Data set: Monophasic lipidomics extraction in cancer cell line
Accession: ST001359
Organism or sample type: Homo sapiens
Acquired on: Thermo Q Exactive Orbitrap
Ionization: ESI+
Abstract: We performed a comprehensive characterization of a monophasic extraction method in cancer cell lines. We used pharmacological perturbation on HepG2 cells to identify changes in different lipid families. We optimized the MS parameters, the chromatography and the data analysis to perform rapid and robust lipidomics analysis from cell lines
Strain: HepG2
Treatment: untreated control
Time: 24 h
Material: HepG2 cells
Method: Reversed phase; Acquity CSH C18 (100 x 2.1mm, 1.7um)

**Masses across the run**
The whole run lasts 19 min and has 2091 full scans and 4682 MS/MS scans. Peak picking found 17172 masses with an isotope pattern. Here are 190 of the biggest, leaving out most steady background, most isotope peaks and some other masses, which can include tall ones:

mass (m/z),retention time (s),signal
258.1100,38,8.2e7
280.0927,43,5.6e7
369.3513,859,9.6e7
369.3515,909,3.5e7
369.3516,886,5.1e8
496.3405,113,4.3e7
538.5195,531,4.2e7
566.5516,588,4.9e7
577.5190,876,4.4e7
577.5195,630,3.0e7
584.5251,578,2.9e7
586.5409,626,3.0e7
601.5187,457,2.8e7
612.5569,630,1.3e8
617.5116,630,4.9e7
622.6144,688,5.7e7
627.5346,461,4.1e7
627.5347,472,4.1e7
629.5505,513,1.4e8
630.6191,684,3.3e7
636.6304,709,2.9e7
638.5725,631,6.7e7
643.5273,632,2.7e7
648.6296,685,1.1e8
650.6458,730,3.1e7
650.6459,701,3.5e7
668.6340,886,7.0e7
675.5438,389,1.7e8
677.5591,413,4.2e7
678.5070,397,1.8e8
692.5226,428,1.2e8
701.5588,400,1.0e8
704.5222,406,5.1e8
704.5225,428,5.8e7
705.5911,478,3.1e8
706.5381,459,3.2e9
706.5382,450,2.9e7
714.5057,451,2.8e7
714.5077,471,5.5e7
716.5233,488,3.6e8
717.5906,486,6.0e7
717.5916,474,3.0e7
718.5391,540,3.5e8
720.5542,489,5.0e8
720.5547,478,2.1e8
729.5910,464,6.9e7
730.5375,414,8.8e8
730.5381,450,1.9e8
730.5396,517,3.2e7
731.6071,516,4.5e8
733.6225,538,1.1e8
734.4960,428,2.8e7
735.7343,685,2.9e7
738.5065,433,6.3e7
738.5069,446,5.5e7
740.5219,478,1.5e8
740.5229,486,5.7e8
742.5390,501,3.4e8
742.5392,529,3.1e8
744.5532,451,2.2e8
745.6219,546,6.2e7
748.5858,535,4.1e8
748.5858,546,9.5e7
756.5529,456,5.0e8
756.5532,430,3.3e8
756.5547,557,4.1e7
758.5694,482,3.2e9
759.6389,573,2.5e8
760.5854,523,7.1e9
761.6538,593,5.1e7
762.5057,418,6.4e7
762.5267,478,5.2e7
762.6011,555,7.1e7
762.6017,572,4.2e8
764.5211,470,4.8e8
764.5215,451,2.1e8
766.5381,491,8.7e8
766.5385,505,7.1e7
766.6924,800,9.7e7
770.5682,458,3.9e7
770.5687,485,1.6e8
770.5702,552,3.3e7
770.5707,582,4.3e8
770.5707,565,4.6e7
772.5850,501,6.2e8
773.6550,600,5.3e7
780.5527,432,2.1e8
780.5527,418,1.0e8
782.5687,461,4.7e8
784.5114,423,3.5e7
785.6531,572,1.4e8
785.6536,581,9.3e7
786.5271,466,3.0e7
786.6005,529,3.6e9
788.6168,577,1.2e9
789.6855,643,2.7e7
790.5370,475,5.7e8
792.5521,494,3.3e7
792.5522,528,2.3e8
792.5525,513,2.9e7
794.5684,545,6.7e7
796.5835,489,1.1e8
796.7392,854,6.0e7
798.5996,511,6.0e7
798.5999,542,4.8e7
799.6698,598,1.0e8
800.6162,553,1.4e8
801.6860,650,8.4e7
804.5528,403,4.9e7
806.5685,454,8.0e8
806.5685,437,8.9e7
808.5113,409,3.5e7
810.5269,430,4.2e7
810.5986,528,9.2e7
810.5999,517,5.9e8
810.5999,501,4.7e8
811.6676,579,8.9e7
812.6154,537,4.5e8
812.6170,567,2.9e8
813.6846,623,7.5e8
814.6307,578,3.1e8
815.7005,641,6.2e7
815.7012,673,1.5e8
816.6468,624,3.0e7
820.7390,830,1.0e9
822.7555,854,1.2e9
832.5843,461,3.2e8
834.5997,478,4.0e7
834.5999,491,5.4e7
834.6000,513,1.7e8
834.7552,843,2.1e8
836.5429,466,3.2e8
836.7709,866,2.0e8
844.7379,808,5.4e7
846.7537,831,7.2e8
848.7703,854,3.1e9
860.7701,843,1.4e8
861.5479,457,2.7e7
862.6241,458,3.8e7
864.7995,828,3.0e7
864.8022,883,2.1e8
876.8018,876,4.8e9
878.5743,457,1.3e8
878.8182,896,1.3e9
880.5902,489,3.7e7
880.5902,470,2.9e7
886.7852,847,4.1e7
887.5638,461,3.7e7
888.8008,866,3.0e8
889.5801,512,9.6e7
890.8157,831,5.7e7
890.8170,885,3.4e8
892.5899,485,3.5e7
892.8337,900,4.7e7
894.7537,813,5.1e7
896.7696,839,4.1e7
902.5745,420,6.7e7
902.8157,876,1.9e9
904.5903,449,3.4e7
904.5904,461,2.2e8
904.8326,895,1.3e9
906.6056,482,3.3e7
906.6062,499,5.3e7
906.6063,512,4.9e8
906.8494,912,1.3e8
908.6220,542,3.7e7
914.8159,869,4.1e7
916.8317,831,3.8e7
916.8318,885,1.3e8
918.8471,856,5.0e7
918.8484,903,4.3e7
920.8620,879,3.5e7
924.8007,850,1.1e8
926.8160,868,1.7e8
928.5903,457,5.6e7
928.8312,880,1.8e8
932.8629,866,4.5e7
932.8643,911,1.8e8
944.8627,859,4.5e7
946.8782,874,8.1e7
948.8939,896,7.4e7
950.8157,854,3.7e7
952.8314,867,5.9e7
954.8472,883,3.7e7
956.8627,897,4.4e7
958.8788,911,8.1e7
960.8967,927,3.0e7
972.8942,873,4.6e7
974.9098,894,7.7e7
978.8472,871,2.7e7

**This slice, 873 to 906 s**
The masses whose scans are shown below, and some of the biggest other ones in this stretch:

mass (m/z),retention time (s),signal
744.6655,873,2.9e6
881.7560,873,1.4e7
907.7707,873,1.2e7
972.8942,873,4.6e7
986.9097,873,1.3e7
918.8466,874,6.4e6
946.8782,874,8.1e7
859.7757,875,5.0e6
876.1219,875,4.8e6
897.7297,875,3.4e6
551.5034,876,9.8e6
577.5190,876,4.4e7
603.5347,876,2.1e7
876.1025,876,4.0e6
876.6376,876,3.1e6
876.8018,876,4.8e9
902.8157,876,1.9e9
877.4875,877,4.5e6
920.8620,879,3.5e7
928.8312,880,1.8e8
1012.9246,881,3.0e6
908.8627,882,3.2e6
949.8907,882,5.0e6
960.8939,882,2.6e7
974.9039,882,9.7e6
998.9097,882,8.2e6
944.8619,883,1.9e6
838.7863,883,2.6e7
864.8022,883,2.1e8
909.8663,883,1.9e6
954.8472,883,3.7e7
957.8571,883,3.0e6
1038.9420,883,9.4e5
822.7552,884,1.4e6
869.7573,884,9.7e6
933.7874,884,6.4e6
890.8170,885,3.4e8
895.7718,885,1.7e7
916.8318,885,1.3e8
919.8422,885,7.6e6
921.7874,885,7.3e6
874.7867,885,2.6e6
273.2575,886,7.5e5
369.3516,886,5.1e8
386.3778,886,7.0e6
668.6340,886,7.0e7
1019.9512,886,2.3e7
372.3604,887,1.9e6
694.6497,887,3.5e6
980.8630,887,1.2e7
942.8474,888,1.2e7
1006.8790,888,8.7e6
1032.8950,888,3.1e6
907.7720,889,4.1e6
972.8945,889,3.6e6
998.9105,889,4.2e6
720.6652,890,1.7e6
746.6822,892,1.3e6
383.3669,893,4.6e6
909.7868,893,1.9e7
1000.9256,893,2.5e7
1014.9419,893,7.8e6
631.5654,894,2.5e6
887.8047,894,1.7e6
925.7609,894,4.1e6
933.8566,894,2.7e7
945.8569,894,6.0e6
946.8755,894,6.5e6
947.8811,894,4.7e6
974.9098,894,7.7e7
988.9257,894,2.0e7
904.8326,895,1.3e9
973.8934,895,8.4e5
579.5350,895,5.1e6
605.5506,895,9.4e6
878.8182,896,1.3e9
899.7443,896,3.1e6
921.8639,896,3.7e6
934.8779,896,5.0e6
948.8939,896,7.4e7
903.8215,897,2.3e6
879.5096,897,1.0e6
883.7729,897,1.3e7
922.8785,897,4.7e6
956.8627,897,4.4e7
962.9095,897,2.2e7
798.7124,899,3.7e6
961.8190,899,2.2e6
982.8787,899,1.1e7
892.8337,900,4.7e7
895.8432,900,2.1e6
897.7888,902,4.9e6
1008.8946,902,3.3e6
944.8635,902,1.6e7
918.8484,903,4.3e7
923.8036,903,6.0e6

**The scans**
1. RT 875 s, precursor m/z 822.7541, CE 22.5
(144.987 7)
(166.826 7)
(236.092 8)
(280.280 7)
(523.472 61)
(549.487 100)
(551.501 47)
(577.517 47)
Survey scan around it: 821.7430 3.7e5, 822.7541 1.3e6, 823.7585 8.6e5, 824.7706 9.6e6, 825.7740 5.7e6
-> triacylglycerol; TG 48:1; C51H96O6; [M+NH4]+. Sum composition; the individual chains are not resolved.

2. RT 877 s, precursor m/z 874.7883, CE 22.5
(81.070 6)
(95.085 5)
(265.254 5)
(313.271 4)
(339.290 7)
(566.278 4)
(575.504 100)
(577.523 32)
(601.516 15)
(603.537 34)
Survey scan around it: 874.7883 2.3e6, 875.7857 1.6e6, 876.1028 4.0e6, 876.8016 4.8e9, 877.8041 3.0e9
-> Peaks explained: 603.537 C39H71O4+, 601.516 C39H69O4+, 575.504 C37H67O4+, 339.290 C21H39O3+. Lipid: TG 52:3 (C55H100O6, [M+NH4]+).

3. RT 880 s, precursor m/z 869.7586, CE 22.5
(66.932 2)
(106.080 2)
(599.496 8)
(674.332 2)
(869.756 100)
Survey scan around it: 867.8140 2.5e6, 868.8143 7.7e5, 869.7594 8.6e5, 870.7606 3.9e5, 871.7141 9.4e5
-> Composition C54H102NaO6+; not identified further. This ion alone may not settle the call.

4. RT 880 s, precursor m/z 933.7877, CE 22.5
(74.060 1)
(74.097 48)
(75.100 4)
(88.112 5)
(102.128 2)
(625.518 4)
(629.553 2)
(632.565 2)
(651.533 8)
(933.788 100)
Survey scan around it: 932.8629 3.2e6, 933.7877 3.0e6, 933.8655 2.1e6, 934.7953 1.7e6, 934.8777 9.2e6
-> Composition C59H106NaO6+; not identified further. This scan alone may not settle the call.

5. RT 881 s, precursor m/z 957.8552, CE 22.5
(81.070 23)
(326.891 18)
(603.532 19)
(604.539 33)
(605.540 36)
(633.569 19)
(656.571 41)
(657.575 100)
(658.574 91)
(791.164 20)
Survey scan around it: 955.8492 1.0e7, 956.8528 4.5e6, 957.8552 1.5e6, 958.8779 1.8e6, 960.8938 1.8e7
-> Best ion formula, uncertain: C60H113N2O6+. This ion alone may not settle the call.

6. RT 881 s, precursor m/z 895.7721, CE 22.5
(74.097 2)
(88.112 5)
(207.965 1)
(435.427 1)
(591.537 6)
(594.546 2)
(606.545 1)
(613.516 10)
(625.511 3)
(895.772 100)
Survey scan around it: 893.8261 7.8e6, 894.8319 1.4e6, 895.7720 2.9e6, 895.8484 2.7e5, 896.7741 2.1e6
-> Best ion formula, uncertain: C56H104NaO6+.

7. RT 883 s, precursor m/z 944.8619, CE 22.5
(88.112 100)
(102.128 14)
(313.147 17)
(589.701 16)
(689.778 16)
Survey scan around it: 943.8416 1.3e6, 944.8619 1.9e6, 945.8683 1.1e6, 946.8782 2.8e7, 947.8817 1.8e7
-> Best ion formula, uncertain: C60H114NO6+.

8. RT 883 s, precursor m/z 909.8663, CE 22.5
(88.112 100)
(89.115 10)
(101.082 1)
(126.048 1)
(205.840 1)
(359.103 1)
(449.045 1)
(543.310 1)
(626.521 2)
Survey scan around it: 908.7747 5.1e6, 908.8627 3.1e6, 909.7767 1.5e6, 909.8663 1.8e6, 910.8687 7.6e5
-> Composition C57H114NO6+; not identified further. The selected precursor is its M+1 isotope peak.

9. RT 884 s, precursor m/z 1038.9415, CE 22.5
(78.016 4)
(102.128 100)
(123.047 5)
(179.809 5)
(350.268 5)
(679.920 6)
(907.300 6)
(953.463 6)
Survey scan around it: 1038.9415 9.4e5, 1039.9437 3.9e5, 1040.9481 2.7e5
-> Best ion formula, uncertain: C67H124NO6+.

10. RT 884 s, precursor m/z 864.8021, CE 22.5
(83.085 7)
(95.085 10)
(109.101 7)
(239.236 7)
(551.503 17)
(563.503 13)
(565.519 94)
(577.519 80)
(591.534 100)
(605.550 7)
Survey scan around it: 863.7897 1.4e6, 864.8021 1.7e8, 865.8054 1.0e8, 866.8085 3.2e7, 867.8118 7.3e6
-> [M+NH4]+ of TG 51:1, C54H102O6 (rule-based lipid annotation).

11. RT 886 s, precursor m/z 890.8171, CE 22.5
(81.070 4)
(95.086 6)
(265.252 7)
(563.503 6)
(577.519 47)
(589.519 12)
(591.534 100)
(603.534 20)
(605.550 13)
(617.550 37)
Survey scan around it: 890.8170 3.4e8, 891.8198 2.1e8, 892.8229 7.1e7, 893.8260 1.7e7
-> [M+NH4]+ of TG 53:2, C56H104O6 (rule-based lipid annotation). Sum composition; the individual chains are not resolved.

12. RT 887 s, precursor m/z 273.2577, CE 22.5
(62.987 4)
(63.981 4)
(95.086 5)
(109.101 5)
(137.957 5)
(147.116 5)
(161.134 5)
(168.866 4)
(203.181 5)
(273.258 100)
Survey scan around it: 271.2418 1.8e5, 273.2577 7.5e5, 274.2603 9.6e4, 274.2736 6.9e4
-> Fragments: 147.116 C11H15+, 109.101 C8H13+, 95.086 C7H11+. Best ion formula, uncertain: C20H33+.

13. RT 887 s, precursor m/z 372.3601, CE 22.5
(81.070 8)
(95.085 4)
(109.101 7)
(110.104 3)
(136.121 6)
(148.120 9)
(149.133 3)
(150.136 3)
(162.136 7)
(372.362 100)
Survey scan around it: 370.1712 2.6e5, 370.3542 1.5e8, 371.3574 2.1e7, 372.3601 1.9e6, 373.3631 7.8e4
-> By mass alone: 109.101 C8H13+, 95.085 C7H11+, 81.070 C6H9+.

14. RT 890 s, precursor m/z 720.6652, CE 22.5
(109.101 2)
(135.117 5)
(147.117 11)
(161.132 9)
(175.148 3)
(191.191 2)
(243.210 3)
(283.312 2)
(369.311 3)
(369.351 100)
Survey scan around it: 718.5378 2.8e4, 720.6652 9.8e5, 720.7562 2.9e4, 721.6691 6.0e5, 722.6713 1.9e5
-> Fragment formulas: 369.351 C27H45+, 161.132 C12H17+, 147.117 C11H15+. CE 22:3, C49H82O2, [M+NH4]+; cholesteryl ester by its class-specific fragments. The chain is known only by its carbons and double bonds.

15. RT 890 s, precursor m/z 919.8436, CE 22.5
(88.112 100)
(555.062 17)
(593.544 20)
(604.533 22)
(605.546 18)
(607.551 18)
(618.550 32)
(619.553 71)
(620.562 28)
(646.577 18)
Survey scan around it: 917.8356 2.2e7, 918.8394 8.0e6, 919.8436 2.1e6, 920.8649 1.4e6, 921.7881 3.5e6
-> Composition C57H111N2O6+; not identified further. This ion alone may not settle the call.

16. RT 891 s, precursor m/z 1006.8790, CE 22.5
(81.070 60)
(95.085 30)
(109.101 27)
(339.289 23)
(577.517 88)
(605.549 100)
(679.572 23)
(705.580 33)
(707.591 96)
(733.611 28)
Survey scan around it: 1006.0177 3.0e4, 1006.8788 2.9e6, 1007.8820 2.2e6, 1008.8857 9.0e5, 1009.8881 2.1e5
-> Composition C65H116NO6+; not identified further. Likely class: Glycerolipids.

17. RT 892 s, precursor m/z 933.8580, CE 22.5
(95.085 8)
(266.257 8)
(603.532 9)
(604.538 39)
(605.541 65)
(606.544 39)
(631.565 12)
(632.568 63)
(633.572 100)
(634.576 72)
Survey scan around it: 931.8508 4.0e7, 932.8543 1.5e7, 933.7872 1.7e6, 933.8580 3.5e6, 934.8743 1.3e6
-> Composition C58H113N2O6+; not identified further. This ion alone may not settle the call.

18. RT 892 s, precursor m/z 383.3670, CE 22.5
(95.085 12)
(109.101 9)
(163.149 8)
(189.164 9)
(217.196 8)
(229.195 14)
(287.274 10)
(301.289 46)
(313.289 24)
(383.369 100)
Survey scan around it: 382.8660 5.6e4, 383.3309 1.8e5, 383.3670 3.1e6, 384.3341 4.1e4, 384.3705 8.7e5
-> Composition C28H47+; not identified further.

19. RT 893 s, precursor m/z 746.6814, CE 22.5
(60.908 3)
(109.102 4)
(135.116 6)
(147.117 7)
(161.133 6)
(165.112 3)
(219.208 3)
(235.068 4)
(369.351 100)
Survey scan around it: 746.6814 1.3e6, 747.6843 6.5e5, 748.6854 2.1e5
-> cholesteryl ester; CE 24:4; C51H84O2; [M+NH4]+.

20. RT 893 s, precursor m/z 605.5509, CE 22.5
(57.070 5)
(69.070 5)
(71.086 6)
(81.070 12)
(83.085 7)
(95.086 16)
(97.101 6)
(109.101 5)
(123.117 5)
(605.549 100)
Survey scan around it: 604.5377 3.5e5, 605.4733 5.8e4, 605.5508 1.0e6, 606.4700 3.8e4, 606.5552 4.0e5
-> C39H73O4+; most likely C39H74O5 as [M+H-H2O]+. No structure assigned. Likely class: Glycerolipids.

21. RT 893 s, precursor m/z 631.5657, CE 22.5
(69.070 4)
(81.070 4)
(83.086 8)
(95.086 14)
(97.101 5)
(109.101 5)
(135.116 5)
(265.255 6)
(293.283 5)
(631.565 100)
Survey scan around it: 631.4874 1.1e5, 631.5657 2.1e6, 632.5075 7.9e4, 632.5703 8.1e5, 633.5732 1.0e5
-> C41H75O4+; most likely C41H76O5 as [M+H-H2O]+. No structure assigned.

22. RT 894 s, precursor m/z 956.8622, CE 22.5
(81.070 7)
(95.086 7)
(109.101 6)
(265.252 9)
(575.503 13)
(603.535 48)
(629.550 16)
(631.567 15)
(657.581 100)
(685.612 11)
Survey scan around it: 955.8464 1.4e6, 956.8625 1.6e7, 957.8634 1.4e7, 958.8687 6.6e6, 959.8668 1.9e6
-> Lipid: TG 58:4 (C61H110O6, [M+NH4]+). Only the total of carbons and double bonds is known.

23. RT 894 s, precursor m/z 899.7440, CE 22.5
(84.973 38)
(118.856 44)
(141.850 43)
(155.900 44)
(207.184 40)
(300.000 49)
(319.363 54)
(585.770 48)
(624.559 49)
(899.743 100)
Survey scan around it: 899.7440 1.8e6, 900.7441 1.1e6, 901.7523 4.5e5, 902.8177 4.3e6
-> Composition C55H104KO6+; not identified further. This ion alone may not settle the call. Some main peaks are unassigned, so the spectrum may be mixed.

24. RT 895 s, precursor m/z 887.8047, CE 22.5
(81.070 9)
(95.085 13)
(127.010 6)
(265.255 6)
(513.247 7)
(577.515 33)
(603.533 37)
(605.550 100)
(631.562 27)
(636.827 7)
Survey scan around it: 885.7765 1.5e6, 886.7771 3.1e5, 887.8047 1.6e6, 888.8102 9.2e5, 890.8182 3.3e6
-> By mass alone: 95.085 C7H11+, 81.070 C6H9+.

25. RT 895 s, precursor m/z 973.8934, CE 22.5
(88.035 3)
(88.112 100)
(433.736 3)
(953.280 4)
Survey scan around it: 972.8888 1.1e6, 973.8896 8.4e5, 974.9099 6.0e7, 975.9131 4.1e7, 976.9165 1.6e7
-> Best ion formula, uncertain: C62H118NO6+. The selected precursor is its M+1 isotope peak.

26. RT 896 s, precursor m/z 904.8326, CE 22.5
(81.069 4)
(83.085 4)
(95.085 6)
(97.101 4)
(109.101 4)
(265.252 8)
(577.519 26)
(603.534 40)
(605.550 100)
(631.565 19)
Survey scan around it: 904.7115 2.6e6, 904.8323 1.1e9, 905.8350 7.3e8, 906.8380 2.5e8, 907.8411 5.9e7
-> Fragment formulas: 605.550 C39H73O4+, 603.534 C39H71O4+, 577.519 C37H69O4+. [M+NH4]+ of TG 54:2, C57H106O6 (rule-based lipid annotation). Only the total of carbons and double bonds is known.

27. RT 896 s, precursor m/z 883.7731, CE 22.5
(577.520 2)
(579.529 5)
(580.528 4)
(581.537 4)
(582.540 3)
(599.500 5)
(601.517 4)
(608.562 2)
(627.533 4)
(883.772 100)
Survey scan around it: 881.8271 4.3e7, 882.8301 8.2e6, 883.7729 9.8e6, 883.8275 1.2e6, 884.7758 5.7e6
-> Comes out with scan 23, and the two masses fit one molecule, C55H104O6, as [M+K]+ there and [M+Na]+ here. So this ion is probably C55H104NaO6+.

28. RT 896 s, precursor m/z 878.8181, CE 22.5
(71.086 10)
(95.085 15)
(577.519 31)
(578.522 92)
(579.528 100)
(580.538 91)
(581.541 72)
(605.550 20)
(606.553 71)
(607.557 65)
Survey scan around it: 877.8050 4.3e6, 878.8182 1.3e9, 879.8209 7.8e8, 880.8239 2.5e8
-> Elutes with scan 27, and the two masses fit one molecule, C55H104O6, as [M+Na]+ there and [M+NH4]+ here. That would make the ion C55H108NO6+.

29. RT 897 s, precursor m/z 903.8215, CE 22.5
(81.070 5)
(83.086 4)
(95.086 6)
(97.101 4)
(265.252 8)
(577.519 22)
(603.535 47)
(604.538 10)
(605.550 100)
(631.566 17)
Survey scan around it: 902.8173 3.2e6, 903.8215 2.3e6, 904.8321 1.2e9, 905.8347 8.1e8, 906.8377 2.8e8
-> Best ion formula, uncertain: C57H108NO6+.

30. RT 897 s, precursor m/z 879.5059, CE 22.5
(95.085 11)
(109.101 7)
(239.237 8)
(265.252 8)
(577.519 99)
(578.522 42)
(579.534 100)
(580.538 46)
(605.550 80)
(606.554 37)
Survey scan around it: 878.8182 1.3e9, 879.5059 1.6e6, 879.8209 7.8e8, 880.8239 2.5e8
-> By mass alone: 109.101 C8H13+, 95.085 C7H11+. The spectrum may be mixed.

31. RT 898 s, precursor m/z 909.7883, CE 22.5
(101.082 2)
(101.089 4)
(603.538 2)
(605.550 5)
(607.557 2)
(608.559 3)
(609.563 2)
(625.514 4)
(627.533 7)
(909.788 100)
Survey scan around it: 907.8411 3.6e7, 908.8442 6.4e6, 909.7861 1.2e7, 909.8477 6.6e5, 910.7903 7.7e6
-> Assigned product ions: 625.514 C39H70NaO4+, 609.563 C42H73O2+, 603.538 C39H71O4+. C57H106NaO6+; most likely C57H106O6 as [M+Na]+. No structure assigned. Likely class: Glycerolipids.

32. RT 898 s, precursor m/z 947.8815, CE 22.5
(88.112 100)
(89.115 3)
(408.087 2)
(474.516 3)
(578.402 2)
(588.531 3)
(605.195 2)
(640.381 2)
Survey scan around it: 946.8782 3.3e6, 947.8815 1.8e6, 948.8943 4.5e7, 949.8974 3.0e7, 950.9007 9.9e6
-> Best ion formula, uncertain: C60H116NO6+. The selected precursor is its M+1 isotope peak.

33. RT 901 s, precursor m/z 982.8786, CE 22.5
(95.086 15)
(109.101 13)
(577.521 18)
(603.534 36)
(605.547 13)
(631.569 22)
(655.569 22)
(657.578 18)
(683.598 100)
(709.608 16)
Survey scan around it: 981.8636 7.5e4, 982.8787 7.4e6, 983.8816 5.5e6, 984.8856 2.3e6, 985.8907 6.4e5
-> Peaks explained: 683.598 C45H79O4+, 631.569 C41H75O4+, 603.534 C39H71O4+. triacylglycerol; TG 60:5; C63H112O6; [M+NH4]+. Only the total of carbons and double bonds is known.

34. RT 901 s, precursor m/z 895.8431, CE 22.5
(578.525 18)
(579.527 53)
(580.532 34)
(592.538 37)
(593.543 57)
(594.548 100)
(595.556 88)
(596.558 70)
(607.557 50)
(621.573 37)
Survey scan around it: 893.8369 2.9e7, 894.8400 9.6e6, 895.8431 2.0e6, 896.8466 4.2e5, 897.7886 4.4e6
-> Composition C55H111N2O6+; not identified further. This ion alone may not settle the call.

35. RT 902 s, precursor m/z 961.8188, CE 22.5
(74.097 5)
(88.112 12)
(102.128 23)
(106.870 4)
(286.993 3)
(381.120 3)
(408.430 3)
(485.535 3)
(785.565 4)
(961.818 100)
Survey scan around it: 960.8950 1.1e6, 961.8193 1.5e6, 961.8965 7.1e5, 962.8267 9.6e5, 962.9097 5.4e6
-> Composition C61H110NaO6+; not identified further. This ion alone may not settle the call.

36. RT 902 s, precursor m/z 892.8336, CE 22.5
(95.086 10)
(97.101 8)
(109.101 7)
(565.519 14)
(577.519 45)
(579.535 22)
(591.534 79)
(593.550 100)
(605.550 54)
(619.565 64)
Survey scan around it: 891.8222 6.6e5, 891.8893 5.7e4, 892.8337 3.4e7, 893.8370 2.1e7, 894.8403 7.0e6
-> Lipid: TG 53:1 (C56H106O6, [M+NH4]+). Only the total of carbons and double bonds is known.

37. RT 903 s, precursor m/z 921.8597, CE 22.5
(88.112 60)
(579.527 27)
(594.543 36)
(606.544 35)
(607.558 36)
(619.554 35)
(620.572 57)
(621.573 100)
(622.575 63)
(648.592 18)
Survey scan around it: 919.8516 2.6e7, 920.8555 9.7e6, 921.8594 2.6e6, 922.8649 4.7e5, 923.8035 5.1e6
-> Composition C57H113N2O6+; not identified further. This ion alone may not settle the call.

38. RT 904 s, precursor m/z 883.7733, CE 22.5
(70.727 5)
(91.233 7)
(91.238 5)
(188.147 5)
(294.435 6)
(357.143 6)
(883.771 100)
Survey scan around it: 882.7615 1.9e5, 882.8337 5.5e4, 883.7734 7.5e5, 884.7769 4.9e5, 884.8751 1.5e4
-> Comes out with scan 23, and the two masses fit one molecule, C55H104O6, as [M+K]+ there and [M+Na]+ here. The ion is then C55H104NaO6+.

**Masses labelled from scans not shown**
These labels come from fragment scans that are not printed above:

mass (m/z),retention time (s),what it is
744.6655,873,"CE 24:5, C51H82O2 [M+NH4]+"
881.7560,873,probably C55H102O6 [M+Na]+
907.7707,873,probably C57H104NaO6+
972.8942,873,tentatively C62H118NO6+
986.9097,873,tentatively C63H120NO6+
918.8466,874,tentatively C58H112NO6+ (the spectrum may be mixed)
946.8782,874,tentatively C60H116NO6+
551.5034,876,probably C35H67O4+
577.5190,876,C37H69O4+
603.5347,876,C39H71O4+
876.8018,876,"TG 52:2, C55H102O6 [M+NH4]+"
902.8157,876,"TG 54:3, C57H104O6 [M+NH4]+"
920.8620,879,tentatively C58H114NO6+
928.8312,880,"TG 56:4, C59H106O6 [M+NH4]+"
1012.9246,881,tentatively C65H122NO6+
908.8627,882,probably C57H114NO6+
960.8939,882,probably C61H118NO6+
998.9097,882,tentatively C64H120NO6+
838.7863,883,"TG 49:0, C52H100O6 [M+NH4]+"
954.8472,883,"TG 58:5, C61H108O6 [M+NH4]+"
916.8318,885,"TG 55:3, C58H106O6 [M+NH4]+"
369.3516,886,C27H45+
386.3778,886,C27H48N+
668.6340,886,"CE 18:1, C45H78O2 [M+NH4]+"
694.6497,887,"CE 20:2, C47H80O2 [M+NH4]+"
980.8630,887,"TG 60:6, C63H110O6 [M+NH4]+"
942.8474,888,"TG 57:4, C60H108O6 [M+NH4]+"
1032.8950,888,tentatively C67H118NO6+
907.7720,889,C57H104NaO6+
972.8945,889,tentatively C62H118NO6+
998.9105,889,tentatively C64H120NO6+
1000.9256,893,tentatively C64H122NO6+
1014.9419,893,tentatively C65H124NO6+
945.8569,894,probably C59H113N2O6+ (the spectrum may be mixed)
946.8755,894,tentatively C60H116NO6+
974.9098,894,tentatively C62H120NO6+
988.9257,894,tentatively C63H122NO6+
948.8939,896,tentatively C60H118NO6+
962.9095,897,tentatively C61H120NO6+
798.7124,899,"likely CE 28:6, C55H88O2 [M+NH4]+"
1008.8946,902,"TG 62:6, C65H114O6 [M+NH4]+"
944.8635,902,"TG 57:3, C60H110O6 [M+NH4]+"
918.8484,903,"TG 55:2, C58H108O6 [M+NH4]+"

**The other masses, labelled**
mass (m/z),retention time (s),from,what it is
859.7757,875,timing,probably [M+H]+ of the molecule that gives 876.8018 (TG 52:2)
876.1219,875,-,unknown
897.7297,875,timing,probably [M+K]+ of the molecule that gives 876.8018 (TG 52:2)
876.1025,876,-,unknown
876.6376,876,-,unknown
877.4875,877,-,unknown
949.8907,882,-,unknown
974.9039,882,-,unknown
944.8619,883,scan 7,tentatively C60H114NO6+
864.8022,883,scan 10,"TG 51:1, C54H102O6 [M+NH4]+"
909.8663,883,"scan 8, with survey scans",probably an isotope peak of 908.8627
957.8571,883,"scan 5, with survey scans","probably an isotope peak of 954.8472, and not the ion that its scan alone suggests"
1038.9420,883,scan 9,tentatively C67H124NO6+
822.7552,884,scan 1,"TG 48:1, C51H96O6 [M+NH4]+"
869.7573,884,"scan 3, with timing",probably [M+Na]+ of the molecule that gives 864.8022 (TG 51:1)
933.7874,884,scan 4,probably C59H106NaO6+
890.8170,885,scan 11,"TG 53:2, C56H104O6 [M+NH4]+"
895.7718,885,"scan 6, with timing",probably [M+Na]+ of the molecule that gives 890.8170 (TG 53:2)
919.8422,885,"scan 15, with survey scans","probably an isotope peak of 916.8318, and not the ion that its scan alone suggests"
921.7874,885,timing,probably [M+Na]+ of the molecule that gives 916.8318 (TG 55:3)
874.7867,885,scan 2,"TG 52:3, C55H100O6 [M+NH4]+"
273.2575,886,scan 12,tentatively C20H33+
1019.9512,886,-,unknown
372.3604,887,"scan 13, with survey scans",probably an isotope peak of 369.3516
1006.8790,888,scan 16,C65H116NO6+
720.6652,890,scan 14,"CE 22:3, C49H82O2 [M+NH4]+"
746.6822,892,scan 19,"CE 24:4, C51H84O2 [M+NH4]+"
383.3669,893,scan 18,C28H47+
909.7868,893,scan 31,probably C57H106O6 [M+Na]+
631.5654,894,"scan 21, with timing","C41H75O4+, probably an in-source fragment of the molecule that gives 904.8326 (TG 54:2)"
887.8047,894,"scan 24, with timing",probably [M+H]+ of the molecule that gives 904.8326 (TG 54:2)
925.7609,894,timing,probably [M+K]+ of the molecule that gives 904.8326 (TG 54:2)
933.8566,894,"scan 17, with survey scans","probably an isotope peak of 930.8470, and not the ion that its scan alone suggests"
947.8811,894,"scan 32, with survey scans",probably an isotope peak of 946.8755
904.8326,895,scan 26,"TG 54:2, C57H106O6 [M+NH4]+"
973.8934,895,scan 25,perhaps an isotope peak of C62H118NO6+
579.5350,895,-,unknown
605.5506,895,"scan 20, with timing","C39H73O4+, probably an in-source fragment of the molecule that gives 904.8326 (TG 54:2)"
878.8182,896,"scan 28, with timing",probably [M+NH4]+ of the molecule that gives 883.7729 (C55H104O6)
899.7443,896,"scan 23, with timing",probably [M+K]+ of the molecule that gives 883.7729 (C55H104O6)
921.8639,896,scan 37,probably C57H113N2O6+
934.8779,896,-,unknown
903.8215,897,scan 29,perhaps an isotope peak of C57H108NO6+
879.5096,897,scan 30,unknown
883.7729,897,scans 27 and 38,probably C55H104O6 [M+Na]+
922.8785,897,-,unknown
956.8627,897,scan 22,"TG 58:4, C61H110O6 [M+NH4]+"
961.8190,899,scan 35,probably C61H110NaO6+
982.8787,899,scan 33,"TG 60:5, C63H112O6 [M+NH4]+"
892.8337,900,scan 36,"TG 53:1, C56H106O6 [M+NH4]+"
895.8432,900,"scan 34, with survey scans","probably an isotope peak of 892.8337, and not the ion that its scan alone suggests"
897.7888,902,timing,probably [M+Na]+ of the molecule that gives 892.8337 (TG 53:1)
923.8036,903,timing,probably [M+Na]+ of the molecule that gives 918.8484 (TG 55:2)

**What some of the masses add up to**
- At 876 s, 3 masses probably come from one molecule, TG 52:2 (C55H102O6): 876.8018 [M+NH4]+, 859.7757 [M+H]+ and 897.7297 [M+K]+.
- At 883 s, 2 masses probably come from one molecule, TG 51:1 (C54H102O6): 864.8022 [M+NH4]+ and 869.7573 [M+Na]+.
- At 885 s, 2 masses probably come from one molecule, TG 53:2 (C56H104O6): 890.8170 [M+NH4]+ and 895.7718 [M+Na]+.
- At 885 s, 2 masses probably come from one molecule, TG 55:3 (C58H106O6): 916.8318 [M+NH4]+ and 921.7874 [M+Na]+.
- At 895 s, 5 masses probably come from one molecule, TG 54:2 (C57H106O6): 904.8326 [M+NH4]+, 887.8047 [M+H]+, 925.7609 [M+K]+, 605.5506 fragment and 631.5654 fragment.
- At 897 s, 3 masses probably come from one molecule, C55H104O6: 883.7729 [M+Na]+, 878.8182 [M+NH4]+ and 899.7443 [M+K]+.
- At 900 s, 2 masses probably come from one molecule, TG 53:1 (C56H106O6): 892.8337 [M+NH4]+ and 897.7888 [M+Na]+.
- At 903 s, 2 masses probably come from one molecule, TG 55:2 (C58H108O6): 918.8484 [M+NH4]+ and 923.8036 [M+Na]+.